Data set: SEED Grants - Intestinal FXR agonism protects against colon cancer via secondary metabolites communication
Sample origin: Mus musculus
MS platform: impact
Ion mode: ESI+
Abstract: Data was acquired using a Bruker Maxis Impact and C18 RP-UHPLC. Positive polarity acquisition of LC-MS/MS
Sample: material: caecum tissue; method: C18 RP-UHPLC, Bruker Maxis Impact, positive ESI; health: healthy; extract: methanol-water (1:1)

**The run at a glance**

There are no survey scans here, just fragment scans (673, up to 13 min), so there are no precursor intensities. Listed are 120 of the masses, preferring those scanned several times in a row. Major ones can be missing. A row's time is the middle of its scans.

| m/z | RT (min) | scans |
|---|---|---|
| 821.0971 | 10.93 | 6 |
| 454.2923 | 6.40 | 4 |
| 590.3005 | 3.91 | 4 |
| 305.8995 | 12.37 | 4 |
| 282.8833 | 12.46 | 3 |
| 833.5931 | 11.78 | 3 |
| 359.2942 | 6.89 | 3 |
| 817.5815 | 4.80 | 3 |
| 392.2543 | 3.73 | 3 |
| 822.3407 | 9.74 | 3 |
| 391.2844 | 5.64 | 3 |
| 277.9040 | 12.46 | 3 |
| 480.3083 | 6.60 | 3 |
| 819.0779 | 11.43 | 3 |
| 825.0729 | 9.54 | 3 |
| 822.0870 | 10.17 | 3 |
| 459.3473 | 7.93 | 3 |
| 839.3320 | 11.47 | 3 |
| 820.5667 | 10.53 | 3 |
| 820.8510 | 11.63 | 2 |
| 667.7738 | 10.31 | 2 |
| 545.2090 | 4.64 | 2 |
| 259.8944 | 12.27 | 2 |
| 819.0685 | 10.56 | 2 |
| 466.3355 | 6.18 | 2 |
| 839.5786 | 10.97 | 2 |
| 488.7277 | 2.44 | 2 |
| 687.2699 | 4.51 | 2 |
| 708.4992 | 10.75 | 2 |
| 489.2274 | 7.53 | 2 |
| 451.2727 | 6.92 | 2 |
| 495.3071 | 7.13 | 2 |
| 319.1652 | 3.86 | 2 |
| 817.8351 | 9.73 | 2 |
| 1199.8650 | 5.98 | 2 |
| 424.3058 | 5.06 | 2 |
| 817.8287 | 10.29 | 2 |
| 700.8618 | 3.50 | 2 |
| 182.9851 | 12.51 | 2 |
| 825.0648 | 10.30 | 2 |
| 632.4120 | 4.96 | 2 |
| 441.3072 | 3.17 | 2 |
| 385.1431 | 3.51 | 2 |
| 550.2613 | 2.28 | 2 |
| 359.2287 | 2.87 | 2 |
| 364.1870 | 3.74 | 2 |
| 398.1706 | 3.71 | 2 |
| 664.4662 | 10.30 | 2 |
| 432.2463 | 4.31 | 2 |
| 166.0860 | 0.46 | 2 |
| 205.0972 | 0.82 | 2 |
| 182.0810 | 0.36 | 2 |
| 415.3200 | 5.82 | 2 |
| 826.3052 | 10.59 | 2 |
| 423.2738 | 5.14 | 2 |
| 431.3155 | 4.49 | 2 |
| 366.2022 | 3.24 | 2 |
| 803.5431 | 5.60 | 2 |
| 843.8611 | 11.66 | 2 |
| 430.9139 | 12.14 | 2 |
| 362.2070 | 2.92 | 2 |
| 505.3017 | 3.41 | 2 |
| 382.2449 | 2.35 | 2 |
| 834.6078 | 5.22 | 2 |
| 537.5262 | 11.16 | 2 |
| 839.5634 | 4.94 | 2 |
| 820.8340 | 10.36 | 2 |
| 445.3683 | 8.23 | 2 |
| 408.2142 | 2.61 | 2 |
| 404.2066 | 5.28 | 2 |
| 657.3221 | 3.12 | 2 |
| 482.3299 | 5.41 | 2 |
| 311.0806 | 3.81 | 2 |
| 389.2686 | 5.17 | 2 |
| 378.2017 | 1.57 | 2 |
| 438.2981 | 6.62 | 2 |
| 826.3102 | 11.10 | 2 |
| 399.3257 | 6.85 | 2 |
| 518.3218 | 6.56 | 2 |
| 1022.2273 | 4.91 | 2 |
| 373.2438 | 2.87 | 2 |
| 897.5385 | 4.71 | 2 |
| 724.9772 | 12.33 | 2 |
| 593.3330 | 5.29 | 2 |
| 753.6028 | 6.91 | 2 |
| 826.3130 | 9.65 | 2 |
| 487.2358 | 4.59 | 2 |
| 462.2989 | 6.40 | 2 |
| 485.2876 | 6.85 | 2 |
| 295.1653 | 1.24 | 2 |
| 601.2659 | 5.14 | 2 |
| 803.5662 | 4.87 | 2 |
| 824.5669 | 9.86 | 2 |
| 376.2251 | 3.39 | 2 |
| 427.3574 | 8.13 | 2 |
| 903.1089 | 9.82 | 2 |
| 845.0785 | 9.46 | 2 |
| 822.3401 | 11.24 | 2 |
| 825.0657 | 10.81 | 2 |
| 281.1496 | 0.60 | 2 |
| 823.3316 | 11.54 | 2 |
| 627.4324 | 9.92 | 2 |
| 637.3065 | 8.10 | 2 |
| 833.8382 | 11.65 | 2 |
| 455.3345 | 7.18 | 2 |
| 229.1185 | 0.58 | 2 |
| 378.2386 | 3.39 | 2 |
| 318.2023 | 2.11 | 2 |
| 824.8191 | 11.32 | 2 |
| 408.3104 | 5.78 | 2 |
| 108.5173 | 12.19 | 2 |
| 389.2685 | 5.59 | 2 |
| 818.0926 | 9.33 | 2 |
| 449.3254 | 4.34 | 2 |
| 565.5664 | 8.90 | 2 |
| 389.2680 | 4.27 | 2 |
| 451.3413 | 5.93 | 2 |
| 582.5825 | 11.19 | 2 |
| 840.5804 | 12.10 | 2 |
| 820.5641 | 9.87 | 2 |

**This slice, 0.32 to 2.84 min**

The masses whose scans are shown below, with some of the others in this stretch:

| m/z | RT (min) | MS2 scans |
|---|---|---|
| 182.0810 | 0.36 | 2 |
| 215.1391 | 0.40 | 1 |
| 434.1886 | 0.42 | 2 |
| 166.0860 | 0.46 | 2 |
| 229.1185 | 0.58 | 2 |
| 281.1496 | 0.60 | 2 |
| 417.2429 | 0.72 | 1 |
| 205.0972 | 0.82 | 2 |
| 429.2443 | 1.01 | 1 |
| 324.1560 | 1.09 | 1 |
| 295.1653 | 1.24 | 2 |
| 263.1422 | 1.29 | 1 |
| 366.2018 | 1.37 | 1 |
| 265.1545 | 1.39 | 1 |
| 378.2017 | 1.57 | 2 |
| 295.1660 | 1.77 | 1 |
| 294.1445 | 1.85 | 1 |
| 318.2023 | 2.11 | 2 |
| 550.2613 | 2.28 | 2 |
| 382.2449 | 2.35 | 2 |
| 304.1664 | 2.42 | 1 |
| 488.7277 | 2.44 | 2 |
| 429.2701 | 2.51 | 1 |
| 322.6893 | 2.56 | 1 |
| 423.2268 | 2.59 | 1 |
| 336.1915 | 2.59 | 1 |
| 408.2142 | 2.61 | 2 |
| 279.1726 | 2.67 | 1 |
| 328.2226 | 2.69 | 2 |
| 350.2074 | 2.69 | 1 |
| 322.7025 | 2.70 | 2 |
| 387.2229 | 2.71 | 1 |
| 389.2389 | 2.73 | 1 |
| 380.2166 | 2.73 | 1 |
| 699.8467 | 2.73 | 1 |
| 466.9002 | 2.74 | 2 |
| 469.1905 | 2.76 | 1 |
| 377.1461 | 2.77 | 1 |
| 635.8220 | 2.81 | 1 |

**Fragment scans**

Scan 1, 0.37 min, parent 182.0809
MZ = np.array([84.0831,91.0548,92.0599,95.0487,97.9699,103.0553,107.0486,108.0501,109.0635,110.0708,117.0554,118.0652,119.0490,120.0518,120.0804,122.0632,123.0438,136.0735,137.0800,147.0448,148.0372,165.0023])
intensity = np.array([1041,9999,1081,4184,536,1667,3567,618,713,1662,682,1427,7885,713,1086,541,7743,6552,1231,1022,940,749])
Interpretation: Likely Tyrosine, NC(Cc1ccc(O)cc1)C(=O)O (C9H11NO3, [M+H]+). Estimated probability 0.86. Likely class: Carboxylic acids and derivatives.
Structure candidates for C9H11NO3 [M+H]+, most likely first:
Tyrosine, NC(Cc1ccc(O)cc1)C(=O)O, p=86%
something else, p=14%
Peaks:
91.0548: C7H7+ benzyl/tropylium
95.0487: C6H7O+ (loss of C3H5NO2)
107.0486: C7H7O+ hydroxybenzyl
109.0635: C7H9O+ (loss of C2H3NO2)
118.0652: C8H8N+ (loss of CH2O2 + H2O)
119.0490: C8H7O+ (loss of CH5NO2)
120.0804: C8H10N+ phenylalanine immonium
123.0438: C7H7O2+ (loss of C2H5NO)

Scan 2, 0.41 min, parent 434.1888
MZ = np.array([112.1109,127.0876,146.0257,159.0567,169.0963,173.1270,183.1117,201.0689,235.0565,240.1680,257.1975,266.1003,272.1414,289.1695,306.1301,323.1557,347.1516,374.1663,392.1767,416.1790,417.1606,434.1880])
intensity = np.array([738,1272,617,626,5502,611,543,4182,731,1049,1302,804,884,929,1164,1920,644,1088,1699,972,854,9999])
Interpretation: Ion C17H32N5O4S2+, likely [M+H]+ of C17H31N5O4S2; structure open. Estimated probability 0.83.
Peaks:
112.1109: C7H14N+
169.0963: C8H13N2O2+
183.1117: C9H15N2O2+
257.1975: C12H25N4O2+ (loss of C5H7NO2S2)
272.1414: C12H22N3O2S+ (loss of C5H10N2O2S)
289.1695: C12H25N4O2S+ (loss of C5H7NO2S)
306.1301: C12H24N3O2S2+ (loss of C5H8N2O2)
323.1557: C12H27N4O2S2+ (loss of C5H5NO2)
347.1516: C17H23N4O2S+
374.1663: C15H28N5O2S2+ (loss of C2H4O2)
392.1767: C15H30N5O3S2+ (loss of C2H2O)
416.1790: C17H30N5O3S2+ (loss of H2O)
417.1606: C17H29N4O4S2+ (loss of NH3)
434.1880: C17H32N5O4S2+ (precursor)

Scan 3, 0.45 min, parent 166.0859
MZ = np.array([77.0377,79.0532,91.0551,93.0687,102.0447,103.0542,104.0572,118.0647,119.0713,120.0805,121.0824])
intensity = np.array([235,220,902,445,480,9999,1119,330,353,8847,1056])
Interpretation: C9H11NO2, seen as [M+H]+. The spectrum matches Phenylalanine, NC(Cc1ccccc1)C(=O)O (MSI level 2).
Peaks:
79.0532: C6H7+ (loss of C3H5NO2)
93.0687: C7H9+ (loss of C2H3NO2)
103.0542: C8H7+ (loss of CH5NO2)
120.0805: C8H10N+ phenylalanine immonium

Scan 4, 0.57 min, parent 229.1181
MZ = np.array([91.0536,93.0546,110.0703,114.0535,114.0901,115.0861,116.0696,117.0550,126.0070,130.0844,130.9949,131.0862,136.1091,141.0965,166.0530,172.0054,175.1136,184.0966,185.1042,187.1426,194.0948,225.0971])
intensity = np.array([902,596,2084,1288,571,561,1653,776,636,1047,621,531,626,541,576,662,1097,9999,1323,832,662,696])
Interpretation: Ion C10H17N2O4+, likely [M+H]+ of C10H16N2O4; structure open. Estimated probability 0.72.
Peaks:
91.0536: C7H7+ (loss of C3H10N2O4)
93.0546: C3H9O3+ (loss of C7H8N2O)
115.0861: C5H11N2O+ (loss of C5H6O3)
116.0696: C5H10NO2+ (loss of C5H7NO2)
117.0550: C5H9O3+ (loss of C5H8N2O)
184.0966: C9H14NO3+ (loss of CH3NO)

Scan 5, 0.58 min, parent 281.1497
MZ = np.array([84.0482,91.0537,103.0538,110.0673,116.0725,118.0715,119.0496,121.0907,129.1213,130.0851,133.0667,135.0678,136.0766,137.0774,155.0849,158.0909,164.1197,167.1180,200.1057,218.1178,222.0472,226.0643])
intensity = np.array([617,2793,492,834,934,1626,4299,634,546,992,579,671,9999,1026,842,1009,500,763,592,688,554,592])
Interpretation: Ion C14H21N2O4+, likely [M+H]+ of C14H20N2O4; structure open.

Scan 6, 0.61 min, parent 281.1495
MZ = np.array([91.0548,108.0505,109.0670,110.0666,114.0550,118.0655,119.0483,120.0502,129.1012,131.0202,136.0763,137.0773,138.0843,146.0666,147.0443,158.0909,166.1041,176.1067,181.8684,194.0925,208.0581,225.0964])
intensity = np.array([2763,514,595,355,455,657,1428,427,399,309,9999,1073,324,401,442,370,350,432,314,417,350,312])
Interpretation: Ion C14H21N2O4+, likely [M+H]+ of C14H20N2O4; structure open. Estimated probability 0.98.
Structure candidates for C14H20N2O4 [M+H]+, most likely first:
Tyrosyl-Valine, CC(C)C(NC(=O)C(N)Cc1ccc(O)cc1)C(=O)O, p=6%
CCCC(NC(=O)C(N)Cc1ccc(O)cc1)C(=O)O (in silico), p=4%
something else, p=90%
Peaks:
91.0548: C7H7+ (loss of C7H14N2O4)
114.0550: C5H8NO2+ (loss of C9H13NO2)
118.0655: C8H8N+ (loss of C6H13NO4)
119.0483: C8H7O+ (loss of C6H14N2O3)
136.0763: C8H10NO+ (loss of C6H11NO3)
147.0443: C9H7O2+ (loss of C5H14N2O2)
176.1067: C11H14NO+ (loss of C3H7NO3)

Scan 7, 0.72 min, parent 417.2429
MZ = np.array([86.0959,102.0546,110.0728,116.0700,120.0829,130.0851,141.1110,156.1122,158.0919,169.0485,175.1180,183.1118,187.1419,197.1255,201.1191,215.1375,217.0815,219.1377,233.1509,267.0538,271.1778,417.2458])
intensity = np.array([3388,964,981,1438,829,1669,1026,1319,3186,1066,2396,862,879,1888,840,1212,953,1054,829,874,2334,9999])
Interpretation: Fragments with one fitting formula: 158.0919 C6H12N3O2+, 156.1122 C7H14N3O+, 116.0700 C5H10NO2+, 102.0546 C4H8NO2+, 86.0959 C5H12N+. Formula: undetermined. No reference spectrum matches.

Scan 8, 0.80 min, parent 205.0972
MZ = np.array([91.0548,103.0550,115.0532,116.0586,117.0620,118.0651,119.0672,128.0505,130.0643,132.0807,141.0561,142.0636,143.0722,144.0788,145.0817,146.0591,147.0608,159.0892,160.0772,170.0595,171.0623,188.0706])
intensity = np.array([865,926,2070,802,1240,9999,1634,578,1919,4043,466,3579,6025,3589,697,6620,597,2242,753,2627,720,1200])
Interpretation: Level 2: Tryptophan | C11H12N2O2 | [M+H]+ | NC(Cc1c[nH]c2ccccc12)C(=O)O No standard was run, so an isomer is possible.
Peaks:
91.0548: C7H7+ (loss of C4H6N2O2)
115.0532: C9H7+ (loss of C2H6N2O2)
118.0651: C8H8N+ (loss of C3H5NO2)
130.0643: C9H8N+ indolylmethyl (quinolinium)
132.0807: C9H10N+ (loss of C2H3NO2)
143.0722: C10H9N+•
146.0591: C9H8NO+ (loss of C2H5NO)
170.0595: C11H8NO+ (loss of H2O + NH3)
188.0706: C11H10NO2+ (loss of NH3)

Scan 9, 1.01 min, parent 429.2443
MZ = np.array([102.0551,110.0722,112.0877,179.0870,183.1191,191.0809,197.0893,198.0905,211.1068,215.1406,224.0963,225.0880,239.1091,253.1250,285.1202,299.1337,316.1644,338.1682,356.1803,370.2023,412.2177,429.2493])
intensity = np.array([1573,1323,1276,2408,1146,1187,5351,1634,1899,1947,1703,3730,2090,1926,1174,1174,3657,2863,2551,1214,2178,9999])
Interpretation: Mass differences fit NH3 to 412.2177. Fragments with one fitting formula: 102.0551 C4H8NO2+. Formula: undetermined. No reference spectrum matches.

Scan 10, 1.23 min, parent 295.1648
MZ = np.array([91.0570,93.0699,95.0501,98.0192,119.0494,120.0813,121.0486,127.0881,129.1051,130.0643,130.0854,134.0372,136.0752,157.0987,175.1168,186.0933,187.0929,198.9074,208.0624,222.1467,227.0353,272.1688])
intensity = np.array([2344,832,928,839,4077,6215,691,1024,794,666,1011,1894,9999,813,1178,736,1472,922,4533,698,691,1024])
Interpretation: Ion C15H23N2O4+, likely [M+H]+ of C15H22N2O4; structure open. Estimated probability 0.83. Likely class: Carboxylic acids and derivatives.
Peaks:
93.0699: C7H9+
119.0494: C8H7O+ (loss of C7H16N2O3)
120.0813: C8H10N+ (loss of C7H13NO4)
121.0486: C4H9O4+ (loss of C11H14N2)
130.0643: C9H8N+ (loss of C6H15NO4)
130.0854: C6H12NO2+ (loss of C9H11NO2)
136.0752: C8H10NO+ (loss of C7H13NO3)

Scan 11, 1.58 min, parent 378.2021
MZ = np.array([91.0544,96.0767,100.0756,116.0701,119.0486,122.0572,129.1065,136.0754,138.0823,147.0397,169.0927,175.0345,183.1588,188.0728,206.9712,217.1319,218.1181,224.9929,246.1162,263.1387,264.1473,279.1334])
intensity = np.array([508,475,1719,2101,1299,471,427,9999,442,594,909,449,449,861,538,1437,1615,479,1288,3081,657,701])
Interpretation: Ion C19H28N3O5+, likely [M+H]+ of C19H27N3O5; structure open. Estimated probability 0.80.
Structure candidates for C19H27N3O5 [M+H]+, most likely first:
Tyr-Val-Pro, CC(C)C(NC(=O)C(N)Cc1ccc(O)cc1)C(=O)N1CCCC1C(=O)O, p=34%
Val-Tyr-Pro, CC(C)C(N)C(=O)NC(Cc1ccc(O)cc1)C(=O)N1CCCC1C(=O)O, p=22%
something else, p=44%
Peaks:
91.0544: C7H7+
100.0756: C5H10NO+
116.0701: C5H10NO2+
119.0486: C8H7O+
136.0754: C8H10NO+
147.0397: C4H7N2O4+
175.0345: C5H7N2O5+
263.1387: C14H19N2O3+ (loss of C5H9NO2)
279.1334: C14H19N2O4+ (loss of C5H9NO)

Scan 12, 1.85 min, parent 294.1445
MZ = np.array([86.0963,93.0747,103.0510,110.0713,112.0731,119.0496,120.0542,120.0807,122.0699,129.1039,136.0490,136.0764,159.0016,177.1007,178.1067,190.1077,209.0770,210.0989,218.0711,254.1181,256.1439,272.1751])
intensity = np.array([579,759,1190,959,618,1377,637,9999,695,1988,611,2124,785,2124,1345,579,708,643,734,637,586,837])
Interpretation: Ion C14H20N3O4+, likely [M+H]+ of C14H19N3O4; structure open. Estimated probability 0.79. Likely class: Carboxylic acids and derivatives.
Structure candidates for C14H19N3O4 [M+H]+, most likely first:
Phe-Gly-Ala, CC(NC(=O)CNC(=O)C(N)Cc1ccccc1)C(=O)O, p=5%
Phe-Ala-Gly, CC(NC(=O)C(N)Cc1ccccc1)C(=O)NCC(=O)O, p=5%
Gly-Phe-Ala, CC(NC(=O)C(Cc1ccccc1)NC(=O)CN)C(=O)O, p=4%
Phe-Gln, NC(=O)CCC(NC(=O)C(N)Cc1ccccc1)C(=O)O, p=3%
something else, p=83%
Peaks:
86.0963: C5H12N+
103.0510: C3H7N2O2+ (loss of C11H13NO2)
110.0713: C5H8N3+ (loss of C9H12O4)
119.0496: C8H7O+ (loss of C6H13N3O3)
120.0807: C8H10N+ (loss of C6H10N2O4)
178.1067: C7H16NO4+ (loss of C7H4N2)
190.1077: C8H16NO4+ (loss of C6H4N2)

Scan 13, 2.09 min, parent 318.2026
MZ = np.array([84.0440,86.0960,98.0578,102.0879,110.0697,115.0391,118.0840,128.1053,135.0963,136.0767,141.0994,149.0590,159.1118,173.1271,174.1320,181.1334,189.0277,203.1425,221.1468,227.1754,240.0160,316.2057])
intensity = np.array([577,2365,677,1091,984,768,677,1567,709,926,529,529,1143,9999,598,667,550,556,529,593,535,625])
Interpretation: Ion C14H28N3O5+, likely [M+H]+ of C14H27N3O5; structure open. Estimated probability 0.76. Likely class: Carboxylic acids and derivatives.
Structure candidates for C14H27N3O5 [M+H]+, most likely first:
Ser-Leu-Val, CC(C)CC(NC(=O)C(N)CO)C(=O)NC(C(=O)O)C(C)C, p=21%
Ser-Ile-Val, CCC(C)C(NC(=O)C(N)CO)C(=O)NC(C(=O)O)C(C)C, p=15%
Leu-Ser-Val, CC(C)CC(N)C(=O)NC(CO)C(=O)NC(C(=O)O)C(C)C, p=13%
something else, p=51%
Peaks:
84.0440: C4H6NO+
86.0960: C5H12N+
115.0391: C5H7O3+
149.0590: C9H9O2+
159.1118: C7H15N2O2+ (loss of C7H13NO3)
173.1271: C8H17N2O2+ (loss of C6H11NO3)
181.1334: C10H17N2O+ (loss of C4H11NO4)
227.1754: C12H23N2O2+ (loss of C2H5NO3)

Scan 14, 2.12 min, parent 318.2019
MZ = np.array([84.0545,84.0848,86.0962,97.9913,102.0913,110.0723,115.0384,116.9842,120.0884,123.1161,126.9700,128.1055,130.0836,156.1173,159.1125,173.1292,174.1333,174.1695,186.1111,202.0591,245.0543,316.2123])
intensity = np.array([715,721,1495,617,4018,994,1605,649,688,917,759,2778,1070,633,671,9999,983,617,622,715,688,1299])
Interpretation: Tentative composition C14H28N3O5+. A better scan would help confirm this.

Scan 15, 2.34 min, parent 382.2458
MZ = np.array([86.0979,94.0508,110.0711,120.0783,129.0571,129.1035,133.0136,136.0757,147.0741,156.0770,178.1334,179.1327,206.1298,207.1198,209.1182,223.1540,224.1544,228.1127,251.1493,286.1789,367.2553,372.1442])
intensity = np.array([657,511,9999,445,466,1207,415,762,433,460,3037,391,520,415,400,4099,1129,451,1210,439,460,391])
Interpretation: Tentative composition C18H32N5O4+. A better scan would help confirm this. Estimated probability 0.78.
Structure candidates for C18H31N5O4 [M+H]+, most likely first:
CC(C)CC(NC(=O)C(CC(C)C)NC(=O)C(N)Cc1cnc[nH]1)C(=O)O, p=11%
CCC(C)C(NC(=O)C(NC(=O)C(N)Cc1cnc[nH]1)C(C)CC)C(=O)O, p=10%
CCC(C)C(NC(=O)C(Cc1cnc[nH]1)NC(=O)C(N)CC(C)C)C(=O)O, p=9%
CC(C)CC(N)C(=O)NC(Cc1cnc[nH]1)C(=O)NC(CC(C)C)C(=O)O, p=9%
CCC(C)C(NC(=O)C(N)Cc1cnc[nH]1)C(=O)NC(CC(C)C)C(=O)O, p=6%
something else, p=55%
Peaks:
110.0711: C5H8N3+
136.0757: C8H10NO+
156.0770: C6H10N3O2+
178.1334: C10H16N3+
223.1540: C11H19N4O+ (loss of C7H13NO3)
251.1493: C12H19N4O2+ (loss of C6H13NO2)

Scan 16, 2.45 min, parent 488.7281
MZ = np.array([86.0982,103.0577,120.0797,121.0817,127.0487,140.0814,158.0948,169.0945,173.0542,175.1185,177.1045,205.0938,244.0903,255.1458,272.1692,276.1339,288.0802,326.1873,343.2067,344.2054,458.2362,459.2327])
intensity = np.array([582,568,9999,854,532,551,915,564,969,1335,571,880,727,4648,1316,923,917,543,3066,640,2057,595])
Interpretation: Fragments with one fitting formula: 140.0814 C6H10N3O+. Formula: undetermined. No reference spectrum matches.

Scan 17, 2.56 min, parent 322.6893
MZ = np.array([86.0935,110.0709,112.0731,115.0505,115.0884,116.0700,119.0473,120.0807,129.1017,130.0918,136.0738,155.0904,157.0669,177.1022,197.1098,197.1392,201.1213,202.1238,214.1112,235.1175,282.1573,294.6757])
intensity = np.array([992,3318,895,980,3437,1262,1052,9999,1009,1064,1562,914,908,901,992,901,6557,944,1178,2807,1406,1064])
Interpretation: Fragments with one fitting formula: 120.0807 C8H10N+, 116.0700 C5H10NO2+, 115.0505 C4H7N2O2+, 110.0709 C5H8N3+. Formula: undetermined. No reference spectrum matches.

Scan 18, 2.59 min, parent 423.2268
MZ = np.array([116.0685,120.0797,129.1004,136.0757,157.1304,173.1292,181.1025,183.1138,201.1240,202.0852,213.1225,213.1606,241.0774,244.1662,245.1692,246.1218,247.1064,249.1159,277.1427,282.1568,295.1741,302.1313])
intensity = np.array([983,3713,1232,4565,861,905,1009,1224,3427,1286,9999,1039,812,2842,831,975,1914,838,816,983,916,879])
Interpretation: Tentative composition C25H31N2O4+. Estimated probability 0.52.
Peaks:
120.0797: C8H10N+
136.0757: C8H10NO+
202.0852: C12H12NO2+
213.1225: C10H17N2O3+
247.1064: C13H15N2O3+ (loss of C12H16O)
277.1427: C16H21O4+ (loss of C9H10N2)

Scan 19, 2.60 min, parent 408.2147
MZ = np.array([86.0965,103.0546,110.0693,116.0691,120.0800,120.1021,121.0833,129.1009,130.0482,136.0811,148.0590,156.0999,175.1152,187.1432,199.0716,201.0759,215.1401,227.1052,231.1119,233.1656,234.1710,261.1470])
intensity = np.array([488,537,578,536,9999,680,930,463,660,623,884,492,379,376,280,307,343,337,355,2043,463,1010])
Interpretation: Fragments with one fitting formula: 120.1021 C5H14NO2+, 120.0800 C8H10N+. Formula: undetermined. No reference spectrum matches.

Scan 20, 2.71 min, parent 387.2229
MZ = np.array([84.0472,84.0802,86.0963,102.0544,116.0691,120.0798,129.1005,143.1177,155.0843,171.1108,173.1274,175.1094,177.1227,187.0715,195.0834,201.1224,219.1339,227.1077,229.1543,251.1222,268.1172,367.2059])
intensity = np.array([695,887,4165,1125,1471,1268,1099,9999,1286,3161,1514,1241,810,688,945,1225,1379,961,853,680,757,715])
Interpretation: Fragments with one fitting formula: 143.1177 C7H15N2O+, 102.0544 C4H8NO2+, 86.0963 C5H12N+, 84.0802 C5H10N+. Formula: undetermined. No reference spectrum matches.

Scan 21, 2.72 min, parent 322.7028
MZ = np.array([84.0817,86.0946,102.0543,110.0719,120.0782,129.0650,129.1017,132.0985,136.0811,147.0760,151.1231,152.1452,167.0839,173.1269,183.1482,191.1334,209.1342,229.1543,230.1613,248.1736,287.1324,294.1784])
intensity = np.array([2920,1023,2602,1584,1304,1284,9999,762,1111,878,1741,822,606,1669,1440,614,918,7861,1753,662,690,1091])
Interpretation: Fragments with one fitting formula: 102.0543 C4H8NO2+. Formula: undetermined. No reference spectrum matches.

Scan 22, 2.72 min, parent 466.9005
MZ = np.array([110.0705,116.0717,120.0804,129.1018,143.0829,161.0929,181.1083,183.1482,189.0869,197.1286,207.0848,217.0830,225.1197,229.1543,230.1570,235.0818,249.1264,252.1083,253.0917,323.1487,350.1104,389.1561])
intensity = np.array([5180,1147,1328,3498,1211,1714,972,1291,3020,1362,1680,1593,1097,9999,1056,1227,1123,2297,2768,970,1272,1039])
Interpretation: Fragments with one fitting formula: 129.1018 C6H13N2O+, 120.0804 C8H10N+, 110.0705 C5H8N3+. Formula: undetermined. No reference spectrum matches.

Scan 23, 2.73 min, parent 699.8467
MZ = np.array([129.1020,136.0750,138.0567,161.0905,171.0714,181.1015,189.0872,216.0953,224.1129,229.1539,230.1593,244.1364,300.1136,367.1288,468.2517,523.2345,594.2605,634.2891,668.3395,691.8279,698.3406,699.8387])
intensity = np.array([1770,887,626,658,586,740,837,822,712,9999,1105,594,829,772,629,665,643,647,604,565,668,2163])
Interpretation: Fragments with one fitting formula: 136.0750 C8H10NO+, 129.1020 C6H13N2O+. Formula: undetermined. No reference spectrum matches.

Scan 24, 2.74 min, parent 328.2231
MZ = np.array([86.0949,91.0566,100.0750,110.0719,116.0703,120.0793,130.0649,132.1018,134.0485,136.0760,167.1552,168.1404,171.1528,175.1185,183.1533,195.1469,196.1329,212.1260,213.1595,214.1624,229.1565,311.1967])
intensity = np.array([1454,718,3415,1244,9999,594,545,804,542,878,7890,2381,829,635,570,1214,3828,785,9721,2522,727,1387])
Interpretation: Ion C16H30N3O4+, likely [M+H]+ of C16H29N3O4; structure open. Estimated probability 0.96. Likely class: Carboxylic acids and derivatives.
Structure candidates for C16H29N3O4 [M+H]+, most likely first:
Val-Leu-Pro, CC(C)CC(NC(=O)C(N)C(C)C)C(=O)N1CCCC1C(=O)O, p=6%
Val-Ile-Pro, CCC(C)C(NC(=O)C(N)C(C)C)C(=O)N1CCCC1C(=O)O, p=4%
something else, p=90%
Peaks:
100.0750: C5H10NO+
110.0719: C5H8N3+
116.0703: C5H10NO2+
130.0649: C9H8N+
132.1018: C6H14NO2+ (loss of C10H16N2O2)
136.0760: C8H10NO+ (loss of C8H20N2O3)
196.1329: C11H18NO2+ (loss of C5H12N2O2)
213.1595: C11H21N2O2+ (loss of C5H9NO2)
311.1967: C16H27N2O4+ (loss of NH3)

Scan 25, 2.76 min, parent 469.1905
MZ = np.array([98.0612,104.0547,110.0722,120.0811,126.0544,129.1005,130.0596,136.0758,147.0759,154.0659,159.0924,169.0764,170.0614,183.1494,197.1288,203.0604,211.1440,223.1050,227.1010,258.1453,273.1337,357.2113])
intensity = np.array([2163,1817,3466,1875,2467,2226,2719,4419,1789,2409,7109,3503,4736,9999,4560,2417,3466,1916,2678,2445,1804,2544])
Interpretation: Fragments with one fitting formula: 147.0759 C5H11N2O3+, 136.0758 C8H10NO+, 126.0544 C6H8NO2+. Formula: undetermined. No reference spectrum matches.

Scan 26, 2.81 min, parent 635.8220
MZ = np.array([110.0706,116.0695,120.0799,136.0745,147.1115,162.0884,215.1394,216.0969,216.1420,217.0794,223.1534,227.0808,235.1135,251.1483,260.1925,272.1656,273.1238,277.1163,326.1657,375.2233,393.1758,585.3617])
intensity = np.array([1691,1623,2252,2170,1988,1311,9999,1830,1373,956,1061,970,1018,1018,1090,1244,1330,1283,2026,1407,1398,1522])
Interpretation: Fragments with one fitting formula: 120.0799 C8H10N+, 110.0706 C5H8N3+. Formula: undetermined. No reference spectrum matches.

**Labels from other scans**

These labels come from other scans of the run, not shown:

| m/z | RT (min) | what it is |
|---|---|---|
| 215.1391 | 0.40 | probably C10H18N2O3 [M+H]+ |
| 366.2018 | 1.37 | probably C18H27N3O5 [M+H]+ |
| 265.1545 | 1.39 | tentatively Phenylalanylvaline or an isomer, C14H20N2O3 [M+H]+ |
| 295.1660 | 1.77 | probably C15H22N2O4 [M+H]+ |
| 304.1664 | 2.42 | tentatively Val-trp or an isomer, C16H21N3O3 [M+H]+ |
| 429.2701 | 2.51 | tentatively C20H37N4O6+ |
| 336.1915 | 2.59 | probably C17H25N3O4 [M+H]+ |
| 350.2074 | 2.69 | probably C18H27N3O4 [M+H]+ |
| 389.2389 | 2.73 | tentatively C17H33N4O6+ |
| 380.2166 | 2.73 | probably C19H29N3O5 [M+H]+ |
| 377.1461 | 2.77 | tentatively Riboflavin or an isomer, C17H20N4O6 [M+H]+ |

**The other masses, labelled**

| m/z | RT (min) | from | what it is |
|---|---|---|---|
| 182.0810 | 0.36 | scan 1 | likely Tyrosine, C9H11NO3 [M+H]+ |
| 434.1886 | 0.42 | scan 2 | probably C17H31N5O4S2 [M+H]+ |
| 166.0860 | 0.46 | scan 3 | putatively Phenylalanine, C9H11NO2 [M+H]+ |
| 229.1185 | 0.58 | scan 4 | probably C10H16N2O4 [M+H]+ |
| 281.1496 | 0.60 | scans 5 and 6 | probably C14H20N2O4 [M+H]+ |
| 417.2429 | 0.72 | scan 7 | unassigned |
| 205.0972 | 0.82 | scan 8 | putatively Tryptophan, C11H12N2O2 [M+H]+ |
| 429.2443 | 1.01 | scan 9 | unassigned |
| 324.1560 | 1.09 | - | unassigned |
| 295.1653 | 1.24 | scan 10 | probably C15H22N2O4 [M+H]+ |
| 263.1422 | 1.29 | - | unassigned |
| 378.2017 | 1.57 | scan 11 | probably C19H27N3O5 [M+H]+ |
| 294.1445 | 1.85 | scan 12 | probably C14H19N3O4 [M+H]+ |
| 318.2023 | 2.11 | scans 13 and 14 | probably C14H27N3O5 [M+H]+ |
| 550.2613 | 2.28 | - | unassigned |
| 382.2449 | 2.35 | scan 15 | tentatively C18H32N5O4+ |
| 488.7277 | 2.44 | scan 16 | unassigned |
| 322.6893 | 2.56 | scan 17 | unassigned |
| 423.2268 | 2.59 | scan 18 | tentatively C25H31N2O4+ |
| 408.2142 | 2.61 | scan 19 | unassigned |
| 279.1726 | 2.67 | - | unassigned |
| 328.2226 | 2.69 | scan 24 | probably C16H29N3O4 [M+H]+ |
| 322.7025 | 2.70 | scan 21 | unassigned |
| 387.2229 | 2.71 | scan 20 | unassigned |
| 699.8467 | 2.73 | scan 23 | unassigned |
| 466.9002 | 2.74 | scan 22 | unassigned |
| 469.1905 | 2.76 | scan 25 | unassigned |
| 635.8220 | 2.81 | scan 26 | unassigned |